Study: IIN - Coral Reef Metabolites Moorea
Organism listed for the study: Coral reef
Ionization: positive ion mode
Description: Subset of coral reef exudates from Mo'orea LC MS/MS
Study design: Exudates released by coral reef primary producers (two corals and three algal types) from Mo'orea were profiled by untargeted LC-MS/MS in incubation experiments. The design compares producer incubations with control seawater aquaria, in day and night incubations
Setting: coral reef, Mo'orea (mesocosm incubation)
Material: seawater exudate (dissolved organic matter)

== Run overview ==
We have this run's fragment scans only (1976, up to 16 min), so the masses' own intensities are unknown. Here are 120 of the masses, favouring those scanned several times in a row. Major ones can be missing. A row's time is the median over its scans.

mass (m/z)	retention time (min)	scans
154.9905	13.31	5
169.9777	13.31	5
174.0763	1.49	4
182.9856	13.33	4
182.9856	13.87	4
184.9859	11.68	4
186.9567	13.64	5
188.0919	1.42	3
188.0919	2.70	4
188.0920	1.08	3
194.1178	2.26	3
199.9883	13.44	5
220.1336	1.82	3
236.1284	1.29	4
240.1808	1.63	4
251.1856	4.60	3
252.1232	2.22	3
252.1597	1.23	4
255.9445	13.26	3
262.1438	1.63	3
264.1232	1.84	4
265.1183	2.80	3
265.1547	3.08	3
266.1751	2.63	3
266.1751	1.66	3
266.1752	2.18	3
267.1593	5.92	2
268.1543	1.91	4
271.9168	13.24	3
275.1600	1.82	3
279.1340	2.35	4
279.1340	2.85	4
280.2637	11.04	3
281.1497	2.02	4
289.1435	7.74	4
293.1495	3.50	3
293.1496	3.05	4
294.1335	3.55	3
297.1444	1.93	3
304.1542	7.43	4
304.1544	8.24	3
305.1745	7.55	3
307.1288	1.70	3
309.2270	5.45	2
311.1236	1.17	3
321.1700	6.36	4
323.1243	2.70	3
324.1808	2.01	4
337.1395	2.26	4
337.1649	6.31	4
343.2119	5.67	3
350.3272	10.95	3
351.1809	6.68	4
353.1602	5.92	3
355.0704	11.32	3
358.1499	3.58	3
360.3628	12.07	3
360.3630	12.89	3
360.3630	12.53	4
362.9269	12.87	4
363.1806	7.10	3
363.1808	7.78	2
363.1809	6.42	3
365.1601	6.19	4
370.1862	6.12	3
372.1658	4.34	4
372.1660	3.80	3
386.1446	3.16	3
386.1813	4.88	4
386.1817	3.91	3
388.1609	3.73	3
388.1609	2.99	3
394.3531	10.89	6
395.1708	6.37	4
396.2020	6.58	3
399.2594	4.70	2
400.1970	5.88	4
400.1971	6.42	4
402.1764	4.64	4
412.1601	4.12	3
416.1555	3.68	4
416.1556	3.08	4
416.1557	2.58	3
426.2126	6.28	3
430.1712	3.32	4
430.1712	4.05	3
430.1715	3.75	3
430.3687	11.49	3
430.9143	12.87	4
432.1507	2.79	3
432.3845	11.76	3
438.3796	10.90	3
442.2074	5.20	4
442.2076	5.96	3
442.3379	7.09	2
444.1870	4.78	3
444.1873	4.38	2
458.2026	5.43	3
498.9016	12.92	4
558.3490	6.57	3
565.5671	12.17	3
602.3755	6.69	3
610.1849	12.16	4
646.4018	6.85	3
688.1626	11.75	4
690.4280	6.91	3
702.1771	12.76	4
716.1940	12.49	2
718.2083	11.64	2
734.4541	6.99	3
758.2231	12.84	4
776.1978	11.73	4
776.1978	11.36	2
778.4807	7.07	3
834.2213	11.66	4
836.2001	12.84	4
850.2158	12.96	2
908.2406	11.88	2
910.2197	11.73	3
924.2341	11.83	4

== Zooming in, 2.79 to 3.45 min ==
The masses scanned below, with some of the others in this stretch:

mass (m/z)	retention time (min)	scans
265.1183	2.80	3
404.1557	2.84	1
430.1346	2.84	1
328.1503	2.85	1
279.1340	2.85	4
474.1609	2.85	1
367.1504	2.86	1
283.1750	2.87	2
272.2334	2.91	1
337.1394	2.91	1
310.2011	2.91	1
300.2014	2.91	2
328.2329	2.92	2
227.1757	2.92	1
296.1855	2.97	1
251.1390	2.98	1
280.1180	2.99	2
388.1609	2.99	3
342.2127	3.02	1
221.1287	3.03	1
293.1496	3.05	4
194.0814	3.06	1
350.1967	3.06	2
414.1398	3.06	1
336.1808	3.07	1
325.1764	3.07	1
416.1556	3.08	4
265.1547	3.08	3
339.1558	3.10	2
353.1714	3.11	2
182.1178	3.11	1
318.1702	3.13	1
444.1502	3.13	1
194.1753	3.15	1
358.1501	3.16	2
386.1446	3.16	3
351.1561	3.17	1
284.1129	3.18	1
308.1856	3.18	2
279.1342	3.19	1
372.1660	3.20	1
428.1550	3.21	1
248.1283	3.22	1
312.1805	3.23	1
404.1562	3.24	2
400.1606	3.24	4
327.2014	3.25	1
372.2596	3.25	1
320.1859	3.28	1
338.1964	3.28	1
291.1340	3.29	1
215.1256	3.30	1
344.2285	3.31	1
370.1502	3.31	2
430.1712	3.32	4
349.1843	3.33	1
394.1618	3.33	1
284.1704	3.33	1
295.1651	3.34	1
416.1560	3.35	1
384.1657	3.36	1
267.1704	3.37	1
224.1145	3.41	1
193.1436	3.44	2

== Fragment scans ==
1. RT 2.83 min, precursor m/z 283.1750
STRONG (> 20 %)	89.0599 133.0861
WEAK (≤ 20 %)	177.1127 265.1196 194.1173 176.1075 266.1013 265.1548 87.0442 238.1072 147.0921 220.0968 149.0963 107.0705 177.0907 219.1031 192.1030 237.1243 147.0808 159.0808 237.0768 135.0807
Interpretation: [M+H]+ of C12H26O7, probably Hexaethylene glycol, OCCOCCOCCOCCOCCOCCO. Likely class: Organooxygen compounds.
Fragment ions:
177.1127 C8H17O4+ from *CCOCCOCCOCCO
133.0861 C6H13O3+ from *CCOCCOCCO
89.0599 C4H9O2+ from *CCOCCO
Structure candidates for C12H26O7 [M+H]+, most likely first:
Hexaethylene glycol, OCCOCCOCCOCCOCCOCCO 0.82
not listed 0.18

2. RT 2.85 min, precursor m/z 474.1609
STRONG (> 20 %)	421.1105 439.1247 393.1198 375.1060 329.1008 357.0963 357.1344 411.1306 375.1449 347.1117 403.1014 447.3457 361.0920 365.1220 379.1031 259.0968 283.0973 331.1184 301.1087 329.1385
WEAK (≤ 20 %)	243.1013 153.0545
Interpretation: C20H28NO12+; most likely C20H24O12 as [M+NH4]+. No structure assigned.
Fragment ions:
439.1247 C20H23O11+ (loss of H2O + NH3)
411.1306 C19H23O10+ (loss of CH5NO2)
403.1014 C20H19O9+
393.1198 C19H21O9+
379.1031 C18H19O9+
365.1220 C18H21O8+ (loss of C2H7NO4)
361.0920 C18H17O8+
357.0963 C19H17O7+
347.1117 C18H19O7+
331.1184 C18H19O6+
329.1385 C19H21O5+
301.1087 C17H17O5+
283.0973 C17H15O4+
259.0968 C15H15O4+
243.1013 C15H15O3+
153.0545 C8H9O3+

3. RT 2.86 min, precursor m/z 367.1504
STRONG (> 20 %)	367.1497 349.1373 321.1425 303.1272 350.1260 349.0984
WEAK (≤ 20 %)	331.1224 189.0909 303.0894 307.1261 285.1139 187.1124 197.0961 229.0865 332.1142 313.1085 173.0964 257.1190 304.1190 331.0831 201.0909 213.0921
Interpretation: Precursor loses H2O + NH3 to 332.1142.

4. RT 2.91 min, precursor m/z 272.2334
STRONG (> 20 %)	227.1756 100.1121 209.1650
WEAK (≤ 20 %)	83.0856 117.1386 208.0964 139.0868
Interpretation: Tentative formulas, best first: C14H30N3O2+, score 0.81. Top candidate: [M+H]+ of C14H29N3O2. If C14H30N3O2+: fragments: 227.1756 C12H23N2O2+, 209.1650 C12H21N2O+, 100.1121 C6H14N+. Precursor loses C2H7N to 227.1756.

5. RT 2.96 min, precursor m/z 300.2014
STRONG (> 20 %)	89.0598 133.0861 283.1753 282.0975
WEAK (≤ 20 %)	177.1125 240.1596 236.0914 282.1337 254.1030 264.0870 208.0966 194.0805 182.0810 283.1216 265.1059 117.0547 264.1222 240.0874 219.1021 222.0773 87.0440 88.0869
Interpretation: Comes out with scan 1, and together they fit one molecule, C12H26O7, as [M+H]+ there and [M+NH4]+ here. Without that clue: Precursor loses NH3 to 283.1753. Fragments with one fitting formula: 89.0598 C4H9O2+. Possible markers: 89.0598 (polyethylene glycol unit).

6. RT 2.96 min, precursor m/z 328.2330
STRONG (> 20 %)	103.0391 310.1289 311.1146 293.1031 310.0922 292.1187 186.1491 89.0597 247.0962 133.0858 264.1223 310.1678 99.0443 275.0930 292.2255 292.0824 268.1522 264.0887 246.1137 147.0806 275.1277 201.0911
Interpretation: Ion formula C14H34NO7+; adduct and structure open. This scan alone may not settle the call.

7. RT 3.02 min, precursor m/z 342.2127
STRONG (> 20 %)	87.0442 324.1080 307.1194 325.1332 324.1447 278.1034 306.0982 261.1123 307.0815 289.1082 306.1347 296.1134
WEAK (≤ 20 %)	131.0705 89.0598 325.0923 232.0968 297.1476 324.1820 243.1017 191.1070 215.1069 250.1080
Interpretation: Ion formula probably C14H32NO8+. The call may need more than this one scan. Much of the strong signal is not assigned to this ion.

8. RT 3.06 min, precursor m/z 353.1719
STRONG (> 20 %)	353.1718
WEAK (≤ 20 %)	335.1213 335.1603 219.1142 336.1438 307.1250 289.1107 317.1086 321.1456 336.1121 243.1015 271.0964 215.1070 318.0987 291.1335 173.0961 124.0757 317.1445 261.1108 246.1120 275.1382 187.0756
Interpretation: Precursor loses H2O to 335.1603, CH4O to 321.1456. Fragments with one fitting formula: 124.0757 C7H10NO+.

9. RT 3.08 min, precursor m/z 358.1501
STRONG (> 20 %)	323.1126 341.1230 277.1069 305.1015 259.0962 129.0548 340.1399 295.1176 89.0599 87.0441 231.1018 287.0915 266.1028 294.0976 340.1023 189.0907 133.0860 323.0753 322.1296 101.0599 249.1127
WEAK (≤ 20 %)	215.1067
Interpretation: Ion formula C16H24NO8+; adduct and structure open.
Fragment ions:
341.1230 C16H21O8+ (loss of NH3)
340.1399 C16H22NO7+ (loss of H2O)
323.1126 C16H19O7+ (loss of H2O + NH3)
322.1296 C16H20NO6+ (loss of 2 H2O)
305.1015 C16H17O6+ (loss of 2 H2O + NH3)
295.1176 C15H19O6+ (loss of CH5NO2)
294.0976 C14H16NO6+
287.0915 C16H15O5+
277.1069 C15H17O5+
266.1028 C13H16NO5+ (loss of C3H8O3)
259.0962 C15H15O4+
249.1127 C14H17O4+ (loss of C2H7NO4)
231.1018 C14H15O3+
215.1067 C14H15O2+
189.0907 C12H13O2+ (loss of C4H11NO6)
133.0860 C6H13O3+
129.0548 C6H9O3+
101.0599 C5H9O2+
89.0599 C4H9O2+
87.0441 C4H7O2+

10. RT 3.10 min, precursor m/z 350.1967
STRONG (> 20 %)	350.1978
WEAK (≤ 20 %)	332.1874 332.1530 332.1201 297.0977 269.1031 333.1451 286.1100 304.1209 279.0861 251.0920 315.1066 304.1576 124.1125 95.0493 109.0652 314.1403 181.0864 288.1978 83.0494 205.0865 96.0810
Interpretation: Ion formula probably C19H28NO5+.
Fragment ions:
350.1978 precursor
332.1874 C19H26NO4+ (loss of H2O)
251.0920 C13H15O5+ (loss of C6H13N)
205.0865 C12H13O3+ (loss of C7H15NO2)
181.0864 C10H13O3+ (loss of C9H15NO2)
124.1125 C8H14N+
109.0652 C7H9O+
96.0810 C6H10N+
95.0493 C6H7O+
83.0494 C5H7O+

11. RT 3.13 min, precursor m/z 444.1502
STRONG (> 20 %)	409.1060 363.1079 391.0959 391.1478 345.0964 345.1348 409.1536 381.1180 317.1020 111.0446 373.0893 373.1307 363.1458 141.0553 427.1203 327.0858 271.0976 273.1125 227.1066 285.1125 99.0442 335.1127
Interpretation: Ion formula C19H26NO11+; adduct and structure open.
Fragment ions:
391.1478 C16H25NO10+•
381.1180 C18H21O9+ (loss of CH5NO2)
363.1079 C18H19O8+
345.0964 C18H17O7+
335.1127 C17H19O7+ (loss of C2H7NO4)
327.0858 C18H15O6+
317.1020 C17H17O6+
285.1125 C17H17O4+
273.1125 C16H17O4+ (loss of C3H9NO7)
271.0976 C16H15O4+
227.1066 C15H15O2+
141.0553 C7H9O3+
111.0446 C6H7O2+
99.0442 C5H7O2+

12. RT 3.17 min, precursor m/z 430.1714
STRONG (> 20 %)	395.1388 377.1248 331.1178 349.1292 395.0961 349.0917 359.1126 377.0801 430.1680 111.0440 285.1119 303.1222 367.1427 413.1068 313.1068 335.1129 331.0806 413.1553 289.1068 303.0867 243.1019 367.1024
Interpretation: C19H28NO10+; most likely C19H24O10 as [M+NH4]+. No structure assigned.
Fragment ions:
430.1680 precursor
377.1248 C19H21O8+ (loss of 2 H2O + NH3)
367.1024 C17H19O9+
359.1126 C19H19O7+
349.1292 C18H21O7+
349.0917 C17H17O8+
335.1129 C17H19O7+
331.1178 C18H19O6+
331.0806 C17H15O7+
313.1068 C18H17O5+
303.1222 C17H19O5+
303.0867 C16H15O6+
289.1068 C16H17O5+
285.1119 C17H17O4+
111.0440 C6H7O2+

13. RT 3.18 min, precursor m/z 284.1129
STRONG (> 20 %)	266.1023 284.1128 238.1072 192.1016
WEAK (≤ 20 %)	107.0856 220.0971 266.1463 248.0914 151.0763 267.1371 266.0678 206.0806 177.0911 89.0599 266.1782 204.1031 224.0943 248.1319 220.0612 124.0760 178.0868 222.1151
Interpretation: C13H18NO6+; most likely C13H17NO6 as [M+H]+. No structure assigned.
Fragment ions:
284.1128 precursor
266.1023 C13H16NO5+ (loss of H2O)
248.0914 C13H14NO4+ (loss of 2 H2O)
238.1072 C12H16NO4+ (loss of CH2O2)
220.0971 C12H14NO3+ (loss of CH2O2 + H2O)
220.0612 C11H10NO4+
206.0806 C11H12NO3+ (loss of C2H6O3)
204.1031 C12H14NO2+ (loss of CH4O4)
192.1016 C11H14NO2+ (loss of C2H4O4)
178.0868 C10H12NO2+ (loss of C3H6O4)
177.0911 C11H13O2+ (loss of C2H5NO4)
151.0763 C9H11O2+ (loss of C4H7NO4)
124.0760 C7H10NO+ (loss of C6H8O5)
107.0856 C8H11+ (loss of C5H7NO6)
89.0599 C4H9O2+ (loss of C9H9NO4)

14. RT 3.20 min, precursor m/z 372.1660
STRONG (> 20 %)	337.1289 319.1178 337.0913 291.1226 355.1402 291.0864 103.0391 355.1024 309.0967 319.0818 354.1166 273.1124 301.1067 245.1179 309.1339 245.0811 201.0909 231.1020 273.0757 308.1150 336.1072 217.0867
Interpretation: C17H26NO8+; most likely C17H22O8 as [M+NH4]+. No structure assigned.
Fragment ions:
355.1402 C17H23O8+ (loss of NH3)
337.1289 C17H21O7+ (loss of H2O + NH3)
319.1178 C17H19O6+ (loss of 2 H2O + NH3)
309.1339 C16H21O6+ (loss of CH5NO2)
309.0967 C15H17O7+
301.1067 C17H17O5+
291.1226 C16H19O5+
291.0864 C15H15O6+
273.1124 C16H17O4+
273.0757 C15H13O5+
245.1179 C15H17O3+
245.0811 C14H13O4+
231.1020 C14H15O3+
201.0909 C13H13O2+
103.0391 C4H7O3+

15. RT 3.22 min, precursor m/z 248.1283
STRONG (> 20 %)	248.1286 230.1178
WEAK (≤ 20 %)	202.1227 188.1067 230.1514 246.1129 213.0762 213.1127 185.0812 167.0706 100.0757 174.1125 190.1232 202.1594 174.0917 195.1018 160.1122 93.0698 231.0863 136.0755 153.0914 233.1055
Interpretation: Ion formula C14H18NO3+; adduct and structure open.
Fragment ions:
248.1286 precursor
230.1178 C14H16NO2+ (loss of H2O)
202.1227 C13H16NO+ (loss of CH2O2)
188.1067 C12H14NO+ (loss of C2H4O2)
167.0706 C9H11O3+ (loss of C5H7N)

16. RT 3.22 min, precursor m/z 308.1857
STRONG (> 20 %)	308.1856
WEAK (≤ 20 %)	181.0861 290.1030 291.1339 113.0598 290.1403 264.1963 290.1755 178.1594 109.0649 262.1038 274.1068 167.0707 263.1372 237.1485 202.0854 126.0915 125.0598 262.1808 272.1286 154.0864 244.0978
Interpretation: Likely metal adduct ion.

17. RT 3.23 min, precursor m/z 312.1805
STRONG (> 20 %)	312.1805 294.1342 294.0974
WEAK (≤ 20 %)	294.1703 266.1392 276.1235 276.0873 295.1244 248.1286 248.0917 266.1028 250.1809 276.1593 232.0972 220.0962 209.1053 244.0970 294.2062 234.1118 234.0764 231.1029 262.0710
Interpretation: Ion formula probably C16H26NO5+.

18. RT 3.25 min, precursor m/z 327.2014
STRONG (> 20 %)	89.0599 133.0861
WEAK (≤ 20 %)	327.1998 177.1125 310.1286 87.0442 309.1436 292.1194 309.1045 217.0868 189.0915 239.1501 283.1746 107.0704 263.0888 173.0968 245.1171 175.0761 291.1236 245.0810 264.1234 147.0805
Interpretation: Likely heptaethylene glycol, OCCOCCOCCOCCOCCOCCOCCO or a close isomer (C14H30O8, [M+H]+).
Fragment ions:
327.1998 precursor
177.1125 C8H17O4+ (loss of C6H14O4)
133.0861 C6H13O3+ (loss of C8H18O5)
89.0599 C4H9O2+
Structure candidates for C14H30O8 [M+H]+, most likely first:
heptaethylene glycol, OCCOCCOCCOCCOCCOCCOCCO 0.14
not listed 0.86

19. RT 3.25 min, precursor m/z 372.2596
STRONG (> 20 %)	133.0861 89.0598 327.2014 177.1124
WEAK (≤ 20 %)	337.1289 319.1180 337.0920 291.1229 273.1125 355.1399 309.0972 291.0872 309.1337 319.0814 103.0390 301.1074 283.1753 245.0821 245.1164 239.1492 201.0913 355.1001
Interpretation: C16H38NO8+; most likely C16H34O8 as [M+NH4]+. No structure assigned.
Fragment ions:
327.2014 C14H31O8+ (loss of C2H7N)
283.1753 C12H27O7+ (loss of C4H11NO)
239.1492 C10H23O6+ (loss of C6H15NO2)
177.1124 C8H17O4+
133.0861 C6H13O3+
103.0390 C4H7O3+
89.0598 C4H9O2+
Structure candidates for C16H34O8 [M+NH4]+, most likely first:
CCOCCOCCOCCOCCOCCOCCOCCO 0.20
not listed 0.80

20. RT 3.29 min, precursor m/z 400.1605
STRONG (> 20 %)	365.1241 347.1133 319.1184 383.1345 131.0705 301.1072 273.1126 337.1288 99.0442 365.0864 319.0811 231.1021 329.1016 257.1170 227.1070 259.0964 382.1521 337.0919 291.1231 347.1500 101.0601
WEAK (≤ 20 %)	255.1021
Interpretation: C18H26NO9+; most likely C18H22O9 as [M+NH4]+. No structure assigned.
Fragment ions:
383.1345 C18H23O9+ (loss of NH3)
365.1241 C18H21O8+ (loss of H2O + NH3)
347.1133 C18H19O7+ (loss of 2 H2O + NH3)
337.1288 C17H21O7+ (loss of CH5NO2)
337.0919 C16H17O8+
329.1016 C18H17O6+
319.1184 C17H19O6+
319.0811 C16H15O7+
301.1072 C17H17O5+
291.1231 C16H19O5+ (loss of C2H7NO4)
273.1126 C16H17O4+
259.0964 C15H15O4+
257.1170 C16H17O3+
255.1021 C16H15O3+
231.1021 C14H15O3+ (loss of C4H11NO6)
227.1070 C15H15O2+
131.0705 C6H11O3+
101.0601 C5H9O2+
99.0442 C5H7O2+

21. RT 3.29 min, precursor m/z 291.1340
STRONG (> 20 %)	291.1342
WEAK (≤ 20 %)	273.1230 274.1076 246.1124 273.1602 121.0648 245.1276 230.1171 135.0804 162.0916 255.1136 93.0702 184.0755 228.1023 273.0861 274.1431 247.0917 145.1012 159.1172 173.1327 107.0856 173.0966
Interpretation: Ion formula C15H19N2O4+; adduct and structure open.
Fragment ions:
291.1342 precursor
274.1076 C15H16NO4+ (loss of NH3)
273.1230 C15H17N2O3+ (loss of H2O)
255.1136 C15H15N2O2+ (loss of 2 H2O)
246.1124 C14H16NO3+ (loss of CH3NO)
230.1171 C14H16NO2+ (loss of CH3NO2)
228.1023 C14H14NO2+ (loss of CH5NO2)
184.0755 C12H10NO+ (loss of C3H9NO3)
173.1327 C13H17+ (loss of C2H2N2O4)
173.0966 C12H13O+ (loss of C3H6N2O3)
162.0916 C10H12NO+ (loss of C5H7NO3)
159.1172 C12H15+ (loss of C3H4N2O4)
145.1012 C11H13+ (loss of C4H6N2O4)
135.0804 C9H11O+ (loss of C6H8N2O3)
121.0648 C8H9O+ (loss of C7H10N2O3)
107.0856 C8H11+ (loss of C7H8N2O4)
93.0702 C7H9+ (loss of C8H10N2O4)

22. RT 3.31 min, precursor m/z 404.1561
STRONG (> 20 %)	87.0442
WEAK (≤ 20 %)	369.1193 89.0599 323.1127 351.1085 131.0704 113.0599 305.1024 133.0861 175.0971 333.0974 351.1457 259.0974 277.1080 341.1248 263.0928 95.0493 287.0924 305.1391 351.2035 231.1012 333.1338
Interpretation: C17H26NO10+; most likely C17H22O10 as [M+NH4]+. No structure assigned.
Fragment ions:
369.1193 C17H21O9+ (loss of H2O + NH3)
351.1085 C17H19O8+ (loss of 2 H2O + NH3)
341.1248 C16H21O8+ (loss of CH5NO2)
333.0974 C17H17O7+
323.1127 C16H19O7+
305.1024 C16H17O6+
287.0924 C16H15O5+
277.1080 C15H17O5+
263.0928 C14H15O5+
259.0974 C15H15O4+
231.1012 C14H15O3+
175.0971 C8H15O4+
133.0861 C6H13O3+
131.0704 C6H11O3+
113.0599 C6H9O2+
95.0493 C6H7O+
89.0599 C4H9O2+
87.0442 C4H7O2+

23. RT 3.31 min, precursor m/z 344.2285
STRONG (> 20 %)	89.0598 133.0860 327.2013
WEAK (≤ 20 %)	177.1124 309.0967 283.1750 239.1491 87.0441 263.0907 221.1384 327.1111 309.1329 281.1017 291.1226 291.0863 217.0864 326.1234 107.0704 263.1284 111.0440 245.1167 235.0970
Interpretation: Appears at about the same time as scan 18, and together they fit one molecule, C14H30O8, as [M+H]+ there and [M+NH4]+ here. C14H30O8, seen as [M+NH4]+; assigned to heptaethylene glycol, OCCOCCOCCOCCOCCOCCOCCO.
Fragment ions:
327.2013 C14H31O8+ (loss of NH3)
177.1124 C8H17O4+ from *CCOCCOCCOCCO
133.0860 C6H13O3+ from *CCOCCOCCO
89.0598 C4H9O2+ from *CCOCCO
Structure candidates for C14H30O8 [M+NH4]+, most likely first:
heptaethylene glycol, OCCOCCOCCOCCOCCOCCOCCO 0.95
not listed 0.05

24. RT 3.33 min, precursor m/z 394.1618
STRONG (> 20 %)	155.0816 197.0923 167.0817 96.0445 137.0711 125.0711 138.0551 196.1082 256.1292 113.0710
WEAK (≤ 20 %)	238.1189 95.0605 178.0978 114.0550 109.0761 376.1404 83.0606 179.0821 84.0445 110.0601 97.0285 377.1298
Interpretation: Ion formula probably C18H24N3O7+.
Fragment ions:
256.1292 C11H18N3O4+ (loss of C7H6O3)
238.1189 C11H16N3O3+ (loss of C7H8O4)
197.0923 C9H13N2O3+ (loss of C9H11NO4)
196.1082 C9H14N3O2+ (loss of C9H10O5)
179.0821 C9H11N2O2+
178.0978 C9H12N3O+
167.0817 C8H11N2O2+
155.0816 C7H11N2O2+
138.0551 C7H8NO2+
137.0711 C7H9N2O+
125.0711 C6H9N2O+
114.0550 C5H8NO2+
113.0710 C5H9N2O+
109.0761 C6H9N2+
96.0445 C5H6NO+
95.0605 C5H7N2+
84.0445 C4H6NO+
83.0606 C4H7N2+

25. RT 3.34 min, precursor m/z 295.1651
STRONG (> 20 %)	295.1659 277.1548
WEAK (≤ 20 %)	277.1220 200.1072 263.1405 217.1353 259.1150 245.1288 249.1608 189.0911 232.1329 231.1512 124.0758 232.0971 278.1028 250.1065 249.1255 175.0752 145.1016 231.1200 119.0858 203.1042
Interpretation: Ion formula probably C15H23N2O4+.
Fragment ions:
295.1659 precursor
277.1548 C15H21N2O3+ (loss of H2O)
263.1405 C14H19N2O3+ (loss of CH4O)
249.1608 C14H21N2O2+ (loss of CH2O2)
245.1288 C14H17N2O2+
232.1329 C14H18NO2+ (loss of CH5NO2)
232.0971 C13H14NO3+
200.1072 C13H14NO+
189.0911 C12H13O2+ (loss of C3H10N2O2)
175.0752 C11H11O2+ (loss of C4H12N2O2)
145.1016 C11H13+ (loss of C4H10N2O4)
124.0758 C7H10NO+ (loss of C8H13NO3)
119.0858 C9H11+ (loss of C6H12N2O4)

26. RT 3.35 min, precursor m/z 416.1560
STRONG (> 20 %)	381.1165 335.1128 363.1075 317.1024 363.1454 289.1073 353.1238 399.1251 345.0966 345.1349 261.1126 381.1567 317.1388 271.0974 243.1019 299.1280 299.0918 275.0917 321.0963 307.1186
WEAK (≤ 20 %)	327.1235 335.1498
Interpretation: C18H26NO10+; most likely C18H22O10 as [M+NH4]+. No structure assigned.
Fragment ions:
363.1075 C18H19O8+ (loss of 2 H2O + NH3)
353.1238 C17H21O8+ (loss of CH5NO2)
345.0966 C18H17O7+
335.1128 C17H19O7+
321.0963 C16H17O7+
317.1024 C17H17O6+
307.1186 C16H19O6+ (loss of C2H7NO4)
299.0918 C17H15O5+
289.1073 C16H17O5+
275.0917 C15H15O5+
271.0974 C16H15O4+
261.1126 C15H17O4+ (loss of C3H9NO6)
243.1019 C15H15O3+

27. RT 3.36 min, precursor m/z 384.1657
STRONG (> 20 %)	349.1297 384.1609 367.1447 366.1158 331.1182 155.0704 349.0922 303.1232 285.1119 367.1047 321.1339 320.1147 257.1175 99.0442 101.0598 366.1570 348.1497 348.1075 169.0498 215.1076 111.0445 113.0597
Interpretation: Precursor loses H2O + NH3 to 349.1297. Fragments with one fitting formula: 155.0704 C8H11O3+, 113.0597 C6H9O2+, 111.0445 C6H7O2+, 101.0598 C5H9O2+, 99.0442 C5H7O2+.

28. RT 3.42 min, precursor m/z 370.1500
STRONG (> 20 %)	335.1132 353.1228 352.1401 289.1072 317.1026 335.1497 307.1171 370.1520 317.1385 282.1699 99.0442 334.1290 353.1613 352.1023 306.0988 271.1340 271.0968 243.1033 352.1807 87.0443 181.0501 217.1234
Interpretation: Ion formula C17H24NO8+; adduct and structure open.
Fragment ions:
370.1520 precursor
353.1228 C17H21O8+ (loss of NH3)
352.1401 C17H22NO7+ (loss of H2O)
335.1132 C17H19O7+ (loss of H2O + NH3)
334.1290 C17H20NO6+ (loss of 2 H2O)
317.1026 C17H17O6+ (loss of 2 H2O + NH3)
307.1171 C16H19O6+ (loss of CH5NO2)
306.0988 C15H16NO6+
289.1072 C16H17O5+
282.1699 C15H24NO4+ (loss of C2O4)
271.0968 C16H15O4+
217.1234 C14H17O2+ (loss of C3H7NO6)
181.0501 C9H9O4+ (loss of C8H15NO4)
99.0442 C5H7O2+
87.0443 C4H7O2+

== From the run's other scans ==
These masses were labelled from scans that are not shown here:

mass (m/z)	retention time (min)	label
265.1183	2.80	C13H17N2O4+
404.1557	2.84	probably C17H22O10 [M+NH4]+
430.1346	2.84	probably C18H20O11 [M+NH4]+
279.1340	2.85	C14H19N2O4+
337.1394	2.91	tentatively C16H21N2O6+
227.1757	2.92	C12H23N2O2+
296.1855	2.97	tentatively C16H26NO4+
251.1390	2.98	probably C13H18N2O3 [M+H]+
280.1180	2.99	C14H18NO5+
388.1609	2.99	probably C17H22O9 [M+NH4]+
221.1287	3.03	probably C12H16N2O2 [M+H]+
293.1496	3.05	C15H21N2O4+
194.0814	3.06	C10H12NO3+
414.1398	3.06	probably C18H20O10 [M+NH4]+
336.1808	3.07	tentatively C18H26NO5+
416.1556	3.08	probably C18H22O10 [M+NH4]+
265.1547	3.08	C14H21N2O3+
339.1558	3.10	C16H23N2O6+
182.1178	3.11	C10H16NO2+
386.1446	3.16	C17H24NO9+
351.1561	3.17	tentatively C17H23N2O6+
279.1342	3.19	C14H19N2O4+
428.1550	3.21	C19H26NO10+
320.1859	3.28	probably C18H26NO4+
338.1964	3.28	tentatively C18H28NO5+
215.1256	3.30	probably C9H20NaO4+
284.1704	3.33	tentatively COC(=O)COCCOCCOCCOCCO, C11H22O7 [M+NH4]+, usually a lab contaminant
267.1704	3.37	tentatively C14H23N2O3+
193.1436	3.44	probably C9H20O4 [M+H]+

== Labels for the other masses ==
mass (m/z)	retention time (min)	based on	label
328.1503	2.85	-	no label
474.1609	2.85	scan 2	probably C20H24O12 [M+NH4]+
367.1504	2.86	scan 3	no label
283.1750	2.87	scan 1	likely Hexaethylene glycol, C12H26O7 [M+H]+, usually a lab contaminant
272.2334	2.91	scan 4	no label
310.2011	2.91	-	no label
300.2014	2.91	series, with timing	probably [M+NH4]+ of the molecule that gives 283.1750 (likely Hexaethylene glycol), usually a lab contaminant
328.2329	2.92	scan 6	probably C14H34NO7+
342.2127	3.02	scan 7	tentatively C14H32NO8+ (the spectrum may be mixed)
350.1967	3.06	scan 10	tentatively C19H28NO5+
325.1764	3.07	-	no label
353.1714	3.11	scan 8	no label
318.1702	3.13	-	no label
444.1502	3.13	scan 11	C19H26NO11+
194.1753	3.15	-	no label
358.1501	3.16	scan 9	C16H24NO8+
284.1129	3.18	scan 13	probably C13H17NO6 [M+H]+
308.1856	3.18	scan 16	probably a metal adduct ion
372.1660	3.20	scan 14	probably C17H22O8 [M+NH4]+
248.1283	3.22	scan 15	C14H18NO3+
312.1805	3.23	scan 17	tentatively C16H26NO5+
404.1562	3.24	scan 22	probably C17H22O10 [M+NH4]+
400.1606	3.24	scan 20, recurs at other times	probably C18H22O9 [M+NH4]+ (perhaps background, or a peak's tail)
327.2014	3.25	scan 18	likely heptaethylene glycol or an isomer, C14H30O8 [M+H]+, usually a lab contaminant
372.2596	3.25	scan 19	probably C16H34O8 [M+NH4]+
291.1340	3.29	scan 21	C15H19N2O4+
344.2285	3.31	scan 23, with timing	probably [M+NH4]+ of the molecule that gives 327.2014 (likely heptaethylene glycol or an isomer), usually a lab contaminant
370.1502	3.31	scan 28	C17H24NO8+
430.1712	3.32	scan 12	probably C19H24O10 [M+NH4]+
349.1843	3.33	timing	probably [M+Na]+ of the molecule that gives 327.2014 (likely heptaethylene glycol or an isomer), usually a lab contaminant
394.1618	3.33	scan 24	tentatively C18H24N3O7+
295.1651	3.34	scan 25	tentatively C15H23N2O4+
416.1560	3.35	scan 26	probably C18H22O10 [M+NH4]+
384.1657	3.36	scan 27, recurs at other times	no label (perhaps background, or a peak's tail)
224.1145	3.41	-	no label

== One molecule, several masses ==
- At 2.87 min, 2 masses probably come from one molecule, likely Hexaethylene glycol (C12H26O7), usually a lab contaminant: 283.1750 [M+H]+ and 300.2014 [M+NH4]+.
- At 3.25 min, 3 masses probably come from one molecule, likely heptaethylene glycol or an isomer (C14H30O8), usually a lab contaminant: 327.2014 [M+H]+, 349.1843 [M+Na]+ and 344.2285 [M+NH4]+.